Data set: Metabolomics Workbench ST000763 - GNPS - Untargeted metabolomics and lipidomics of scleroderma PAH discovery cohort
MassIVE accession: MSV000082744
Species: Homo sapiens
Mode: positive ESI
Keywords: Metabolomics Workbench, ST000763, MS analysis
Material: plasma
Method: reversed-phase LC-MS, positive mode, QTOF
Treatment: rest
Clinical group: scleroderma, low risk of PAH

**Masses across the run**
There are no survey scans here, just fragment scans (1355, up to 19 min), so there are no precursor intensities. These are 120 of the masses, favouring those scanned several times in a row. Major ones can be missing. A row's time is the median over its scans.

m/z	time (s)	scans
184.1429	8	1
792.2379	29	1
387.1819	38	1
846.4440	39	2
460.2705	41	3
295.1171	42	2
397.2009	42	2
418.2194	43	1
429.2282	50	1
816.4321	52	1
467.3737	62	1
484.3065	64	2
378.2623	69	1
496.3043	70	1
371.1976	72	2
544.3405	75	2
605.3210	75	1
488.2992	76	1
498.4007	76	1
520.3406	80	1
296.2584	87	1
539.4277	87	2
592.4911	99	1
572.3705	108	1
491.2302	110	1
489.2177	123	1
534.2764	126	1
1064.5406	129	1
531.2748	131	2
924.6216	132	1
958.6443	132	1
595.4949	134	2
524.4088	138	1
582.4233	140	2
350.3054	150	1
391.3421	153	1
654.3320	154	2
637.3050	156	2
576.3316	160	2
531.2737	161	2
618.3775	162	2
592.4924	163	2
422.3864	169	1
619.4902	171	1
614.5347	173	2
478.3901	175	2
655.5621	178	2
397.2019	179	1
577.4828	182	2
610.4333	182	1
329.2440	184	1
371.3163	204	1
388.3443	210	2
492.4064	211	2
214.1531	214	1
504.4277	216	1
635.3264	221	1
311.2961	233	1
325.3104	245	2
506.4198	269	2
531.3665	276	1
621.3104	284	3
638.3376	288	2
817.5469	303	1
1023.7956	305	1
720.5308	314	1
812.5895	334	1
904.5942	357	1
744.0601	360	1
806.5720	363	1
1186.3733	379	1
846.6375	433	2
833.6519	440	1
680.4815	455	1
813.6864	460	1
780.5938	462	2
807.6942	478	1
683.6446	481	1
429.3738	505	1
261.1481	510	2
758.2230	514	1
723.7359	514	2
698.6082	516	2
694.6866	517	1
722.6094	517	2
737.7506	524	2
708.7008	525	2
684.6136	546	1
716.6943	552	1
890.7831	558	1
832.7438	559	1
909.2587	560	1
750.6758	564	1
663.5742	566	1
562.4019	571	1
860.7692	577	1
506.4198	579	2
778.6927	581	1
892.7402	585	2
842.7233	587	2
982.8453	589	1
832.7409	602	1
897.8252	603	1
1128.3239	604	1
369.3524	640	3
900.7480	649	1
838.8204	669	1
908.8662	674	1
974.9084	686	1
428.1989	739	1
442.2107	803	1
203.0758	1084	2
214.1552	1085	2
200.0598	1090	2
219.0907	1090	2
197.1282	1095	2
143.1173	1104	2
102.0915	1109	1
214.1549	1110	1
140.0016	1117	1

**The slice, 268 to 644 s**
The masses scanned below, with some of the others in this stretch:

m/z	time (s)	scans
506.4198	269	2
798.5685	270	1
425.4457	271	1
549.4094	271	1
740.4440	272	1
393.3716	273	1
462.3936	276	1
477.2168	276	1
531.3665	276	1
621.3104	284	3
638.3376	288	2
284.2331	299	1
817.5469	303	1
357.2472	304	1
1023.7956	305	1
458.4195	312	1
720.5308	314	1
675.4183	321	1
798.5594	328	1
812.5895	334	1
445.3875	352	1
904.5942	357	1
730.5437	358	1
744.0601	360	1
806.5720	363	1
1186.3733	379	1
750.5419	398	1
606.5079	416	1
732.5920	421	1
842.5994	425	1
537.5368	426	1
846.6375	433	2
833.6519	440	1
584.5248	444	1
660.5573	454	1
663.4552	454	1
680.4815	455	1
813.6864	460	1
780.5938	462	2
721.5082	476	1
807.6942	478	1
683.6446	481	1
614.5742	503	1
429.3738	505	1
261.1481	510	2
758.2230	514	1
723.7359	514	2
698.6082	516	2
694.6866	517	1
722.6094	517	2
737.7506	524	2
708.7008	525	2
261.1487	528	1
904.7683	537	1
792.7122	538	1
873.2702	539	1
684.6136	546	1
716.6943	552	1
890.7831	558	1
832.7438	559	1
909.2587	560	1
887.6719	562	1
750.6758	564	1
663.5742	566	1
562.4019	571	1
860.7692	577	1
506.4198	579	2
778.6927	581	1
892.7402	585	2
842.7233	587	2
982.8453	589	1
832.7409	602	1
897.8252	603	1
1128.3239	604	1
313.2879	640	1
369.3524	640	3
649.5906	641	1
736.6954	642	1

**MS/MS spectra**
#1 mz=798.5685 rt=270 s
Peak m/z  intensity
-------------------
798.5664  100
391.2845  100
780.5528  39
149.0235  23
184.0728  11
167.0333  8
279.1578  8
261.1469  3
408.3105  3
Likely formula C44H80NO9P ([M+H]+, ion C44H81NO9P+). Class: Glycerophospholipids.
Assigned peaks: 798.5664 C44H81NO9P+ (precursor); 780.5528 C44H79NO8P+ loss of H2O; 391.2845 C24H39O4+; 279.1578 C16H23O4+; 184.0728 C5H15NO4P+; 167.0333 C8H7O4+; 149.0235 C8H5O3+

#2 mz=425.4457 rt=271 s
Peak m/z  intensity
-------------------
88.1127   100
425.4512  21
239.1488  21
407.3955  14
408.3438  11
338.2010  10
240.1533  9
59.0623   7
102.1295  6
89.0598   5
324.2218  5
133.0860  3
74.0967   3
Small ions: 89.0598 C4H9O2+, 88.1127 C5H14N+.

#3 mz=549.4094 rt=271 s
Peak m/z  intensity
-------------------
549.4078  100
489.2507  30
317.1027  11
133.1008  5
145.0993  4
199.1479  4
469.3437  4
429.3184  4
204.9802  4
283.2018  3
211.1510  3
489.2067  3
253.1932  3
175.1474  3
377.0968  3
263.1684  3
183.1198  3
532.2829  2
Small ions: 133.1008 C10H13+.

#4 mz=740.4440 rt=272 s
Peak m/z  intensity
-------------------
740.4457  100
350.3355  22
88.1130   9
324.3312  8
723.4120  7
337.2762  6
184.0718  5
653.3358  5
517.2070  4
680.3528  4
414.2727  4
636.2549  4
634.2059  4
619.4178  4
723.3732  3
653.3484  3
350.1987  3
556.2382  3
Small ions: 88.1130 C5H14N+.

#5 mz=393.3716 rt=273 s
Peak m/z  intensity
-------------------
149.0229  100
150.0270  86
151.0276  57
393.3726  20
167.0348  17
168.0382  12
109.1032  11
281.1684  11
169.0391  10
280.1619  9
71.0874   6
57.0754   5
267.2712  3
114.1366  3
Tentative composition C26H49O2+. This ion alone may not settle the call. Much of the strong signal is not assigned to this ion.

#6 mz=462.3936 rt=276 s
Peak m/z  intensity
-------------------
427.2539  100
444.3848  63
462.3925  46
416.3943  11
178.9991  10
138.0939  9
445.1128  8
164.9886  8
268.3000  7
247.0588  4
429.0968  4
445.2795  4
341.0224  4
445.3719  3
Composition C29H52NO3+; not identified further. A better scan would help confirm this.

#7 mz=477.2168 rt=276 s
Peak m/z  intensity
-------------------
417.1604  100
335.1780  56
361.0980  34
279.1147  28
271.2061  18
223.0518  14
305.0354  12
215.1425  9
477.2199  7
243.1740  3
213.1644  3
Tentative formulas, best first: C31H29N2O3+ 0.10.

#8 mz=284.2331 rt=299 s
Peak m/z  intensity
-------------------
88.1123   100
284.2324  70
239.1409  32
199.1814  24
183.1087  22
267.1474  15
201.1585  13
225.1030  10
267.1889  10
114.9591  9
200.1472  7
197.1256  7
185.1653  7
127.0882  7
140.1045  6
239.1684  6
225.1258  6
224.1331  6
Small ions: 88.1123 C5H14N+.

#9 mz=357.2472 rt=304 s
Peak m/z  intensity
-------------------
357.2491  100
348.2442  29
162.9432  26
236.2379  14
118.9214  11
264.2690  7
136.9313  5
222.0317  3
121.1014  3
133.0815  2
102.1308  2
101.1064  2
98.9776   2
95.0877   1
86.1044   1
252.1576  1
Small ions: 121.1014 C9H13+, 101.1064 C5H13N2+.

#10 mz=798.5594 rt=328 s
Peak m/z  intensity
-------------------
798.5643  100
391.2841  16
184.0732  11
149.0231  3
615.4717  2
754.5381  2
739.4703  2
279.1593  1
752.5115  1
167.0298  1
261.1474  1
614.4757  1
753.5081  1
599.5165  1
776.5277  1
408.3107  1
Likely the lipid PC 36:4;O (C44H80NO9P, [M+H]+).
Assigned peaks: 798.5643 C44H81NO9P+ (precursor); 754.5381 C42H77NO8P+ loss of C2H4O; 753.5081 C42H74O9P+ loss of C2H7N; 391.2841 C24H39O4+; 279.1593 C16H23O4+; 261.1474 C16H21O3+; 184.0732 C5H15NO4P+; 149.0231 C8H5O3+

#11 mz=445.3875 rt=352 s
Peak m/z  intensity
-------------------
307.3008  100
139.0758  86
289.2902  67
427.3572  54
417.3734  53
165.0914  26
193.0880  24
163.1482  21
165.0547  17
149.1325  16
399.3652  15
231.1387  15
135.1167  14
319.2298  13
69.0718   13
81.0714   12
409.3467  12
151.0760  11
Small ions: 163.1482 C12H19+, 149.1325 C11H17+, 135.1167 C10H15+.

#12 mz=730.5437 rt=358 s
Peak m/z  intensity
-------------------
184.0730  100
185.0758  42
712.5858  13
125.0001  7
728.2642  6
Tentative composition C40H77NO8P+.
Assigned peaks: 184.0730 C5H15NO4P+; 125.0001 C2H6O4P+

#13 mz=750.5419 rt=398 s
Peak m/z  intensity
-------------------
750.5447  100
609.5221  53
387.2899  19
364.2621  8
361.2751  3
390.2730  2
Composition C43H77NO7P+; not identified further.

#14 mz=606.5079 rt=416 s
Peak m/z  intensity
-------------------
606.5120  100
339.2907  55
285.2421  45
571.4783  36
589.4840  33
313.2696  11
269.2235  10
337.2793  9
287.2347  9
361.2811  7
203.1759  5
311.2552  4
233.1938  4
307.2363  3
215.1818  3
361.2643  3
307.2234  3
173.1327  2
Likely formula C37H64O5 ([M+NH4]+, ion C37H68NO5+). Class: Glycerolipids. A better scan would help confirm this.
Assigned peaks: 606.5120 C37H68NO5+ (precursor); 589.4840 C37H65O5+ loss of NH3; 339.2907 C21H39O3+; 285.2421 C17H33O3+

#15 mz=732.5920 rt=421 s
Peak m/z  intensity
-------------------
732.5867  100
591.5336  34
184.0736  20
Likely formula C41H82NO7P ([M+H]+, ion C41H83NO7P+). Class: Glycerophospholipids.
Assigned peaks: 732.5867 C41H83NO7P+ (precursor); 591.5336 C38H71O4+; 184.0736 C5H15NO4P+

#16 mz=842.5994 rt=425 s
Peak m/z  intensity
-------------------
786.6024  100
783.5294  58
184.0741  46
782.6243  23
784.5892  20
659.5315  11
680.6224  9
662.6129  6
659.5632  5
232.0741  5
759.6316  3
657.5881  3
Tentative composition C48H86NNaO7P+. This ion alone may not settle the call.

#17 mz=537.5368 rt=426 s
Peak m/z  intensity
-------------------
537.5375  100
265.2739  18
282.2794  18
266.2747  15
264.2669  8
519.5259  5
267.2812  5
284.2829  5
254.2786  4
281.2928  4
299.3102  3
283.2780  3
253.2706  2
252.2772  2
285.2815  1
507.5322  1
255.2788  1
Tentative composition C34H69N2O2+.

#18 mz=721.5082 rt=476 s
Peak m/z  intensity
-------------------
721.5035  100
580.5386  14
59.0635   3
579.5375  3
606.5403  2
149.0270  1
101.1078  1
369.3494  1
Tentative composition C44H70N2O4P+. This ion alone may not settle the call.

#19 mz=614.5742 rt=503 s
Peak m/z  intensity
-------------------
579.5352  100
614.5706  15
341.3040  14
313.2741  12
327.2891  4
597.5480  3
Likely formula C37H72O5 ([M+NH4]+, ion C37H76NO5+). Class: Glycerolipids.
Assigned peaks: 614.5706 C37H76NO5+ (precursor); 579.5352 C37H71O4+ loss of H2O + NH3; 341.3040 C21H41O3+; 313.2741 C19H37O3+

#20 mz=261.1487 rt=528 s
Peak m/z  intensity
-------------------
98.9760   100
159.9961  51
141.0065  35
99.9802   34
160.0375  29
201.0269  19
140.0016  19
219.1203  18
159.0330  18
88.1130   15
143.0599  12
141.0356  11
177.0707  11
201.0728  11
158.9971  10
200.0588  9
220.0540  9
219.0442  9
Small ions: 88.1130 C5H14N+.

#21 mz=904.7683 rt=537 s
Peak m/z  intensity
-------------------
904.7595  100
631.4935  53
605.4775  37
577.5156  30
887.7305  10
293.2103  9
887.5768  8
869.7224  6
Tentative composition C55H102NO8+.
Assigned peaks: 904.7595 C55H102NO8+ (precursor); 887.7305 C55H99O8+ loss of NH3; 869.7224 C55H97O7+ loss of H2O + NH3; 631.4935 C39H67O6+; 605.4775 C37H65O6+; 577.5156 C37H69O4+; 293.2103 C18H29O3+

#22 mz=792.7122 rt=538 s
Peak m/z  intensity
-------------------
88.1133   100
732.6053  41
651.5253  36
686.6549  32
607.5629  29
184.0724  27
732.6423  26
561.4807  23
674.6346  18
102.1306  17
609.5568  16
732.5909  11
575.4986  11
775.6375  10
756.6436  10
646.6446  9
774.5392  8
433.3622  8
Tentative composition C49H94NO6+. A better scan would help confirm this.

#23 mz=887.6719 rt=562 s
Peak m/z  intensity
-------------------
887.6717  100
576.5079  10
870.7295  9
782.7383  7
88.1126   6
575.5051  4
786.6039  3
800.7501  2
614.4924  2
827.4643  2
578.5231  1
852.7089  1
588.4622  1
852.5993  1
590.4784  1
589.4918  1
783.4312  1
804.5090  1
Tentative composition C55H92NaO7+. This ion alone may not settle the call.

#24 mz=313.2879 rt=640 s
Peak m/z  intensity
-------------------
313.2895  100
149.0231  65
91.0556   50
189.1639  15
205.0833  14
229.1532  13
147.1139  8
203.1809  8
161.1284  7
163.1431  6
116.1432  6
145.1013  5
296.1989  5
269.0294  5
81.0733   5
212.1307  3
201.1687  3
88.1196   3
Small ions: 145.1013 C11H13+.

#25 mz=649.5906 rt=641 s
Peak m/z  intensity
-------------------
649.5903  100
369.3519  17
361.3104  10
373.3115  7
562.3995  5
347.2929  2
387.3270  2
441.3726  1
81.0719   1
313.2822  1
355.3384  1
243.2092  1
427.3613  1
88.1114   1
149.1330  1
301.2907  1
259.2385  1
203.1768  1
Tentatively the lipid CE 18:2 (C45H76O2, [M+H]+).
Assigned peaks: 649.5903 C45H77O2+ (precursor); 441.3726 C30H49O2+; 387.3270 C26H43O2+; 373.3115 C25H41O2+; 369.3519 C27H45+; 361.3104 C24H41O2+; 355.3384 C26H43+; 347.2929 C23H39O2+; 301.2907 C22H37+; 243.2092 C18H27+; 149.1330 C11H17+

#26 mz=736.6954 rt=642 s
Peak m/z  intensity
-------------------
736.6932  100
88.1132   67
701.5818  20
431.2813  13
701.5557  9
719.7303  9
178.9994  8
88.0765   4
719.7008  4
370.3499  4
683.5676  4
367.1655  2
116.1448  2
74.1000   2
Tentative composition C50H90NO2+. A better scan would help confirm this.

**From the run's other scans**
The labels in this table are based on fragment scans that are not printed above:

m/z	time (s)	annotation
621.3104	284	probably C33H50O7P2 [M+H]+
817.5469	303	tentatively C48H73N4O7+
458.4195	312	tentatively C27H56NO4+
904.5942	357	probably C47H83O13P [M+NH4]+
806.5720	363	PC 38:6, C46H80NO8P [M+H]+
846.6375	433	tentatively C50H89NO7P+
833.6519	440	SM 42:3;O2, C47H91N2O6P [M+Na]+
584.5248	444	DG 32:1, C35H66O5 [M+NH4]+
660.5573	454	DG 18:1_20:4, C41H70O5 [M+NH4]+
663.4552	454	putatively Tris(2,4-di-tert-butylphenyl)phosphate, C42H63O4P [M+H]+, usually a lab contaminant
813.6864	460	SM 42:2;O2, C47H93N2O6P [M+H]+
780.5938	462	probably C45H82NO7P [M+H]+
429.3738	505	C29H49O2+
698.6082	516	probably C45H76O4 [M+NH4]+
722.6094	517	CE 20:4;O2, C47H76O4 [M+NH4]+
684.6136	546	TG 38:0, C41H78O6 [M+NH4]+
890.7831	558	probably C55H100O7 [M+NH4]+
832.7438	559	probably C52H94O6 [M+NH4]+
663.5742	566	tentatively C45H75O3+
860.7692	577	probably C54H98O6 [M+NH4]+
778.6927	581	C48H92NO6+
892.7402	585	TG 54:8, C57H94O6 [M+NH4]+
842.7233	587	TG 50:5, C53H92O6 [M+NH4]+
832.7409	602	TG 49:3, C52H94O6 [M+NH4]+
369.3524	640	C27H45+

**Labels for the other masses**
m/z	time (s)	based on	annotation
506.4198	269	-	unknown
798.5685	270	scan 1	probably C44H80NO9P [M+H]+
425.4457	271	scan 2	unknown
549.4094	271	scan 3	unknown
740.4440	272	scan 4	unknown
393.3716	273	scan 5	tentatively C26H49O2+ (the spectrum may be mixed)
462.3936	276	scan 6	probably C29H52NO3+
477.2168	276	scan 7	unknown
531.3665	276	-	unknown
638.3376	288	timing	probably [M+NH4]+ of the molecule that gives 621.3104 (C33H50O7P2)
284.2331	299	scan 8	unknown
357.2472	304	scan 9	unknown
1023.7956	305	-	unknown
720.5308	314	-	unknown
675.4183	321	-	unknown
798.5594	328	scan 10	likely PC 36:4;O, C44H80NO9P [M+H]+
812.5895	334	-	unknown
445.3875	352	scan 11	unknown
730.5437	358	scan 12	tentatively C40H77NO8P+
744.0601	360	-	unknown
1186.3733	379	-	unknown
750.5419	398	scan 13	probably C43H77NO7P+
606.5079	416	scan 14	probably C37H64O5 [M+NH4]+
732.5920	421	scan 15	probably C41H82NO7P [M+H]+
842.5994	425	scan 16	tentatively C48H86NNaO7P+
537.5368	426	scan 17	tentatively C34H69N2O2+
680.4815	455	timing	probably [M+NH4]+ of the molecule that gives 663.4552 (putatively Tris(2,4-di-tert-butylphenyl)phosphate), usually a lab contaminant
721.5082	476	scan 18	tentatively C44H70N2O4P+
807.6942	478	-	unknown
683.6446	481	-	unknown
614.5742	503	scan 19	probably C37H72O5 [M+NH4]+
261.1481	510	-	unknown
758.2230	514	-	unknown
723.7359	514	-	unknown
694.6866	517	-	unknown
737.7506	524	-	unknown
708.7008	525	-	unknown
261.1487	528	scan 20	unknown
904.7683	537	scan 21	tentatively C55H102NO8+
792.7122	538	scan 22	tentatively C49H94NO6+
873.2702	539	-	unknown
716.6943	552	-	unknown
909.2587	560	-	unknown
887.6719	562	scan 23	tentatively C55H92NaO7+
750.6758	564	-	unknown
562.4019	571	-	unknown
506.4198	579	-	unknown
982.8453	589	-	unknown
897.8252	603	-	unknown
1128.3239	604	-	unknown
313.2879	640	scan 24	unknown
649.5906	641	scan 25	tentatively CE 18:2, C45H76O2 [M+H]+
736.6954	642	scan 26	tentatively C50H90NO2+

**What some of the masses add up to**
- At 284 s, 2 masses probably come from one molecule, C33H50O7P2: 621.3104 [M+H]+ and 638.3376 [M+NH4]+.
- At 454 s, 2 masses probably come from one molecule, putatively Tris(2,4-di-tert-butylphenyl)phosphate (C42H63O4P), usually a lab contaminant: 663.4552 [M+H]+ and 680.4815 [M+NH4]+.